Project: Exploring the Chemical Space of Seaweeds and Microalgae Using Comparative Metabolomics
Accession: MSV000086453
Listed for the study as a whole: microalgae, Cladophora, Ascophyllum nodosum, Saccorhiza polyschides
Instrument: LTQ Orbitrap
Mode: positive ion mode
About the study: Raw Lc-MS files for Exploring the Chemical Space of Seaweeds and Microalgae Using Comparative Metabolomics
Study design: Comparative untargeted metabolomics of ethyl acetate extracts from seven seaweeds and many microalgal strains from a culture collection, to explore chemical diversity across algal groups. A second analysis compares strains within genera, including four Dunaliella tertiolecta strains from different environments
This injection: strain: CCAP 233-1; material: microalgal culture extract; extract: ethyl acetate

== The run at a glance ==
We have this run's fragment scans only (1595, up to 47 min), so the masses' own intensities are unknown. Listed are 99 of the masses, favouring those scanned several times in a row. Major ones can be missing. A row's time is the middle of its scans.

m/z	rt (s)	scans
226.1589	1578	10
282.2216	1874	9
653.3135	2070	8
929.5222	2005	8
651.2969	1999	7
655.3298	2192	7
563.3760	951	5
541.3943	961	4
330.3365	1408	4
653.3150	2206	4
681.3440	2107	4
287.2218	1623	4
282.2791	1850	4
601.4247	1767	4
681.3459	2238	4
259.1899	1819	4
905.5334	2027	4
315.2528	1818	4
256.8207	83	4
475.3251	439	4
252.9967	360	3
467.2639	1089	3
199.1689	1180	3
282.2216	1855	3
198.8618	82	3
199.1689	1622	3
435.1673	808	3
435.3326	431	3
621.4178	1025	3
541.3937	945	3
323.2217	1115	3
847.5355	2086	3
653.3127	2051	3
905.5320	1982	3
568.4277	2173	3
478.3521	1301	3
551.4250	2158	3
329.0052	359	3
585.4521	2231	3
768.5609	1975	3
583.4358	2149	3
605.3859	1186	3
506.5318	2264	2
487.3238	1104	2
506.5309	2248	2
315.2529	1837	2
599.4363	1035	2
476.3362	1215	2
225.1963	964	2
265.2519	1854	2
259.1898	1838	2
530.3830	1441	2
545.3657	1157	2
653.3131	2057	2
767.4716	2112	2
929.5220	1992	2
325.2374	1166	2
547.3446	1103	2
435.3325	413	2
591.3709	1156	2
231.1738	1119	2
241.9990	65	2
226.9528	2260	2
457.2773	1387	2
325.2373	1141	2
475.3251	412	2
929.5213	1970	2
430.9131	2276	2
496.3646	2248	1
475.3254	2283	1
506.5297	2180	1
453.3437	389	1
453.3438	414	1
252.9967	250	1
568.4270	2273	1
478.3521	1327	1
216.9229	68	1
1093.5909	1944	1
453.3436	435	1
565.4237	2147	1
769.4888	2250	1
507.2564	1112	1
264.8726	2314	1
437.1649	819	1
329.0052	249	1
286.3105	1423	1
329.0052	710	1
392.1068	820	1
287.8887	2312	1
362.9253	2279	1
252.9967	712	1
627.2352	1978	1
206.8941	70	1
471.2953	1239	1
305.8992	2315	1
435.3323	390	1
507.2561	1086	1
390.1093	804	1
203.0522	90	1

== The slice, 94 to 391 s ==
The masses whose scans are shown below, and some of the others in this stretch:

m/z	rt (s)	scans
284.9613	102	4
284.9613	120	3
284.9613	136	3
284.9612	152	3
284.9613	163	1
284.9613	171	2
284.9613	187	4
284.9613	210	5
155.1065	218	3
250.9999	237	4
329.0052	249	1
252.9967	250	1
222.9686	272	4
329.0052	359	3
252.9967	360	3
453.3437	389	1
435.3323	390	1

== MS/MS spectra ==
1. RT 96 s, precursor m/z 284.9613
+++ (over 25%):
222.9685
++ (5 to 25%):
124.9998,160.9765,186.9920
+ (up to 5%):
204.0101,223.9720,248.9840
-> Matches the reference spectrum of Tris(2-chloroethyl) phosphate. Formula C6H12Cl3O4P, ion [M+H]+, structure O=P(OCCCl)(OCCCl)OCCCl.

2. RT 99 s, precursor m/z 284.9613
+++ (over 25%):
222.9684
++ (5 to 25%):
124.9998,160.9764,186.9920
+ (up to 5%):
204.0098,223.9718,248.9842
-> Neutral formula C6H12Cl3O4P ([M+H]+); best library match Tris(2-chloroethyl) phosphate, SMILES O=P(OCCCl)(OCCCl)OCCCl.

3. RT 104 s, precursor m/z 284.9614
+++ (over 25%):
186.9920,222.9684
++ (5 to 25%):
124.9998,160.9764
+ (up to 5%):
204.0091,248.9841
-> Level 2: Tris(2-chloroethyl) phosphate | C6H12Cl3O4P | [M+H]+ | ClCCOP(=O)(OCCCl)OCCCl

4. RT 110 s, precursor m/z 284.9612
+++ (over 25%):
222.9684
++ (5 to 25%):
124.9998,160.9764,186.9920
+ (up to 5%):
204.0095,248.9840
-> Tris(2-chloroethyl) phosphate, C6H12Cl3O4P, [M+H]+, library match (level 2). SMILES O=P(OCCCl)(OCCCl)OCCCl Stereochemistry is not determined.

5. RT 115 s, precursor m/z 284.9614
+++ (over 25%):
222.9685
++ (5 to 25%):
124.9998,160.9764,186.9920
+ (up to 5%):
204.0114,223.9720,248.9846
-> [M+H]+ of Tris(2-chloroethyl) phosphate (C6H12Cl3O4P); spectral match. O=P(OCCCl)(OCCCl)OCCCl

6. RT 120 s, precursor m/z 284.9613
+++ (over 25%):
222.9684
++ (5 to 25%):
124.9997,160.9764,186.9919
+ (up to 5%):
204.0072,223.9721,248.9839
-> C6H12Cl3O4P, seen as [M+H]+. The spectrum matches Tris(2-chloroethyl) phosphate, O=P(OCCCl)(OCCCl)OCCCl (MSI level 2).

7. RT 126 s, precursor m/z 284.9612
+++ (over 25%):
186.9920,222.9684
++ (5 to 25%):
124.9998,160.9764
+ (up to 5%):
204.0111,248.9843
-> [M+H]+, C6H12Cl3O4P, O=P(OCCCl)(OCCCl)OCCCl, Tris(2-chloroethyl) phosphate [level 2]

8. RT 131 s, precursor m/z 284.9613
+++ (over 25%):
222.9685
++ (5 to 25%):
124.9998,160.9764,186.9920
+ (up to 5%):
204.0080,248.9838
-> C6H12Cl3O4P, seen as [M+H]+. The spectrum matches Tris(2-chloroethyl) phosphate, C(Cl)COP(=O)(OCCCl)OCCCl (MSI level 2).

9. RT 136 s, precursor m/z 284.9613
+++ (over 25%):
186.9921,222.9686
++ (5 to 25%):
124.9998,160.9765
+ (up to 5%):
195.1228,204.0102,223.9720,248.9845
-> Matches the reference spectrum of Tris(2-chloroethyl) phosphate. Formula C6H12Cl3O4P, ion [M+H]+, structure O=P(OCCCl)(OCCCl)OCCCl.

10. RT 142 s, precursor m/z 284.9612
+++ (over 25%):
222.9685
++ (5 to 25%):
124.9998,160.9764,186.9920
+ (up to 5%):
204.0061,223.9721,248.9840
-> Putatively Tris(2-chloroethyl) phosphate (C6H12Cl3O4P, [M+H]+): ClCCOP(=O)(OCCCl)OCCCl

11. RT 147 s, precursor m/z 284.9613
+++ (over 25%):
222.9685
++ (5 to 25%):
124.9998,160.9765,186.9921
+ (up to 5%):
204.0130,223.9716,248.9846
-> [M+H]+, C6H12Cl3O4P, O=P(OCCCl)(OCCCl)OCCCl, Tris(2-chloroethyl) phosphate [level 2]

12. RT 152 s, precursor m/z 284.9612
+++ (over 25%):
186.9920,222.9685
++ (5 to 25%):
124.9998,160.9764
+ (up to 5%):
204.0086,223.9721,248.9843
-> Level 2: Tris(2-chloroethyl) phosphate | C6H12Cl3O4P | [M+H]+ | O=P(OCCCl)(OCCCl)OCCCl

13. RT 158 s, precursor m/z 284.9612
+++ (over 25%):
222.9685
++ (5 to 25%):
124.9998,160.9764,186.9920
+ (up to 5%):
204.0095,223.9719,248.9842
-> Putatively Tris(2-chloroethyl) phosphate (C6H12Cl3O4P, [M+H]+): O=P(OCCCl)(OCCCl)OCCCl

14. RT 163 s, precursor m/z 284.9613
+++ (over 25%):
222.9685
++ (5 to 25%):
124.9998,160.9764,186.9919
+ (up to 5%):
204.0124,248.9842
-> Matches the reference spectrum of Tris(2-chloroethyl) phosphate. Formula C6H12Cl3O4P, ion [M+H]+, structure O=P(OCCCl)(OCCCl)OCCCl. A positional isomer or stereoisomer could give the same spectrum.

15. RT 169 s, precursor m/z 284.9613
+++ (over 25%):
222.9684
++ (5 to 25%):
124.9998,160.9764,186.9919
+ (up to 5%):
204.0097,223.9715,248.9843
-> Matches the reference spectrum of Tris(2-chloroethyl) phosphate. Formula C6H12Cl3O4P, ion [M+H]+, structure O=P(OCCCl)(OCCCl)OCCCl.

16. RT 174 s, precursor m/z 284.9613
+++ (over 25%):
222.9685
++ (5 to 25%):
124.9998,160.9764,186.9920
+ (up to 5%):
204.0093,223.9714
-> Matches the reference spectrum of Tris(2-chloroethyl) phosphate. Formula C6H12Cl3O4P, ion [M+H]+, structure ClCCOP(=O)(OCCCl)OCCCl.

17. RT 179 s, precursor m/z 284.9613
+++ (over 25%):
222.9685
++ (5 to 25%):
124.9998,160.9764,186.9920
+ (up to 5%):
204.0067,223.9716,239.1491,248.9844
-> C6H12Cl3O4P, seen as [M+H]+. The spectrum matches Tris(2-chloroethyl) phosphate, O=P(OCCCl)(OCCCl)OCCCl (MSI level 2).

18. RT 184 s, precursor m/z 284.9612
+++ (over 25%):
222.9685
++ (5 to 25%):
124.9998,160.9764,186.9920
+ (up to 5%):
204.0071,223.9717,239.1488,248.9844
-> C6H12Cl3O4P, seen as [M+H]+. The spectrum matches Tris(2-chloroethyl) phosphate, O=P(OCCCl)(OCCCl)OCCCl (MSI level 2).

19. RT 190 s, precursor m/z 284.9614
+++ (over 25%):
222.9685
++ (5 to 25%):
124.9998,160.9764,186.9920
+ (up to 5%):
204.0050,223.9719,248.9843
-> C6H12Cl3O4P, seen as [M+H]+. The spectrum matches Tris(2-chloroethyl) phosphate, O=P(OCCCl)(OCCCl)OCCCl (MSI level 2).

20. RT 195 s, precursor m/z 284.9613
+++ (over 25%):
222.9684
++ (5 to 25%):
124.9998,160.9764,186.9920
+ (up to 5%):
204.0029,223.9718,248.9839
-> [M+H]+, C6H12Cl3O4P, O=P(OCCCl)(OCCCl)OCCCl, Tris(2-chloroethyl) phosphate [level 2] No standard was run, so an isomer is possible.

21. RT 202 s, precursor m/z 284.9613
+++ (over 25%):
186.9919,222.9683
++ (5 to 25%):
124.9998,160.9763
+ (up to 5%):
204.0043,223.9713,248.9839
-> C6H12Cl3O4P, seen as [M+H]+. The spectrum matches Tris(2-chloroethyl) phosphate, O=P(OCCCl)(OCCCl)OCCCl (MSI level 2).

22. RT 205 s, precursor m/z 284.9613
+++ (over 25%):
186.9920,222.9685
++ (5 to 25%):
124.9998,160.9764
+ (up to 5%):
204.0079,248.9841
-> [M+H]+ of Tris(2-chloroethyl) phosphate (C6H12Cl3O4P); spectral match. O=P(OCCCl)(OCCCl)OCCCl

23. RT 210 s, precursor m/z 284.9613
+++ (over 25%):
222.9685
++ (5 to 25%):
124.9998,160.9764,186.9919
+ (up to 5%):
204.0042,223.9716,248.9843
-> Tris(2-chloroethyl) phosphate, C6H12Cl3O4P, [M+H]+, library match (level 2). SMILES O(CCCl)P(=O)(OCCCl)OCCCl

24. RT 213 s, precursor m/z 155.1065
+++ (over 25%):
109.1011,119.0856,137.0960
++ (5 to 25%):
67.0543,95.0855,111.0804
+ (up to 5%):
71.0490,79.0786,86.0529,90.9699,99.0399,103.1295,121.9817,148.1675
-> Assigned product ions: 137.0960 C9H13O+, 119.0856 C9H11+, 109.1011 C8H13+. Composition C9H15O2+; not identified further.

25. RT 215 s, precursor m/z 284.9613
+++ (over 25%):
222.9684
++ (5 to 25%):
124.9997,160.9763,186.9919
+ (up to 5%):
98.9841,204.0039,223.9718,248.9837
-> [M+H]+, C6H12Cl3O4P, O=P(OCCCl)(OCCCl)OCCCl, Tris(2-chloroethyl) phosphate [level 2]

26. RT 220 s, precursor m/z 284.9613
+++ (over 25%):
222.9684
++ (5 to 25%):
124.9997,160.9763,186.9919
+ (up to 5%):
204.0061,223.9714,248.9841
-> [M+H]+, C6H12Cl3O4P, O=P(OCCCl)(OCCCl)OCCCl, Tris(2-chloroethyl) phosphate [level 2]

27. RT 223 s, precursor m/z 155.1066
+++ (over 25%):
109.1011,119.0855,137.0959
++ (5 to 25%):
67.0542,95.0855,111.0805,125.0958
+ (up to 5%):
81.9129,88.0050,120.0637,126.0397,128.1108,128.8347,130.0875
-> Fragment formulas: 137.0959 C9H13O+, 119.0855 C9H11+, 109.1011 C8H13+. Composition C9H15O2+; not identified further.

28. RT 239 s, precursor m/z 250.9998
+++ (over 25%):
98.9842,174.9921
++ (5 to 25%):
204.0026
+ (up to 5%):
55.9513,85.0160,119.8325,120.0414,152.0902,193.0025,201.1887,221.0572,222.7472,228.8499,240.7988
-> Tentative composition C6H14Cl2O4P+.
Candidates for C6H13Cl2O4P [M+H]+, with the chance of each: Bis-(1-chloro-2-propyl) phosphate, CC(CCl)OP(=O)(O)OC(C)CCl, p=43%; other, p=57%

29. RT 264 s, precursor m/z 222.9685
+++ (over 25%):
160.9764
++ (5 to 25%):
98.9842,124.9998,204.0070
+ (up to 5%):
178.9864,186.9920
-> Tentative composition C4H10Cl2O4P+. Possibly formed in the source.

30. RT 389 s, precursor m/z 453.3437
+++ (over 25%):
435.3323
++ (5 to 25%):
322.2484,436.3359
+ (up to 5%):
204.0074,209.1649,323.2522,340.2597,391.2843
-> Losses from the precursor: H2O to 435.3323. Assigned product ions: 435.3323 C24H43N4O3+, 322.2484 C18H32N3O2+, 209.1649 C12H21N2O+. [M+H]+ of C24H44N4O4; best candidate, uncertain: O=C1CCCCCNC(=O)CCCCCNC(=O)CCCCCNC(=O)CCCCCN1.
Candidates for C24H44N4O4 [M+H]+, with the chance of each: O=C1CCCCCNC(=O)CCCCCNC(=O)CCCCCNC(=O)CCCCCN1, p=64%; other, p=36%

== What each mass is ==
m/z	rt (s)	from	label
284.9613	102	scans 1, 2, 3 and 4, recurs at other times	putatively Tris(2-chloroethyl) phosphate, C6H12Cl3O4P [M+H]+, usually a lab contaminant (perhaps background, or a peak's tail)
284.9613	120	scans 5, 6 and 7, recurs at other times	putatively Tris(2-chloroethyl) phosphate, C6H12Cl3O4P [M+H]+, usually a lab contaminant (perhaps background, or a peak's tail)
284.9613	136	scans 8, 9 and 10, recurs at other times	putatively Tris(2-chloroethyl) phosphate, C6H12Cl3O4P [M+H]+, usually a lab contaminant (perhaps background, or a peak's tail)
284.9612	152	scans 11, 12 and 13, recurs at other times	putatively Tris(2-chloroethyl) phosphate, C6H12Cl3O4P [M+H]+, usually a lab contaminant (perhaps background, or a peak's tail)
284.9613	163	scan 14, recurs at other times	putatively Tris(2-chloroethyl) phosphate, C6H12Cl3O4P [M+H]+, usually a lab contaminant (perhaps background, or a peak's tail)
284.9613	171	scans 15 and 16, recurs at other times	putatively Tris(2-chloroethyl) phosphate, C6H12Cl3O4P [M+H]+, usually a lab contaminant (perhaps background, or a peak's tail)
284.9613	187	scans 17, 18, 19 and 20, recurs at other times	putatively Tris(2-chloroethyl) phosphate, C6H12Cl3O4P [M+H]+, usually a lab contaminant (perhaps background, or a peak's tail)
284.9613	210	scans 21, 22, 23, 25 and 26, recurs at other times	putatively Tris(2-chloroethyl) phosphate, C6H12Cl3O4P [M+H]+, usually a lab contaminant (perhaps background, or a peak's tail)
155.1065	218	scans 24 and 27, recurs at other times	C9H15O2+ (perhaps background, or a peak's tail)
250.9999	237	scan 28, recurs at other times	tentatively C6H14Cl2O4P+ (perhaps background, or a peak's tail)
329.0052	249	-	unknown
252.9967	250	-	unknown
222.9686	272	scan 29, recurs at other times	tentatively C4H10Cl2O4P+ (perhaps background, or a peak's tail)
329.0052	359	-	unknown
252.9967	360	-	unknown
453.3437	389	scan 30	tentatively O=C1CCCCCNC(=O)CCCCCNC(=O)CCCCCNC(=O)CCCCCN1, C24H44N4O4 [M+H]+, usually a lab contaminant
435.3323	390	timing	probably [M+H-H2O]+ of the molecule that gives 453.3437 (tentatively O=C1CCCCCNC(=O)CCCCCNC(=O)CCCCCNC(=O)CCCCCN1), usually a lab contaminant

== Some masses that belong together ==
- At 389 s, 2 masses probably come from one molecule, tentatively O=C1CCCCCNC(=O)CCCCCNC(=O)CCCCCNC(=O)CCCCCN1 (C24H44N4O4), usually a lab contaminant: 453.3437 [M+H]+ and 435.3323 [M+H-H2O]+.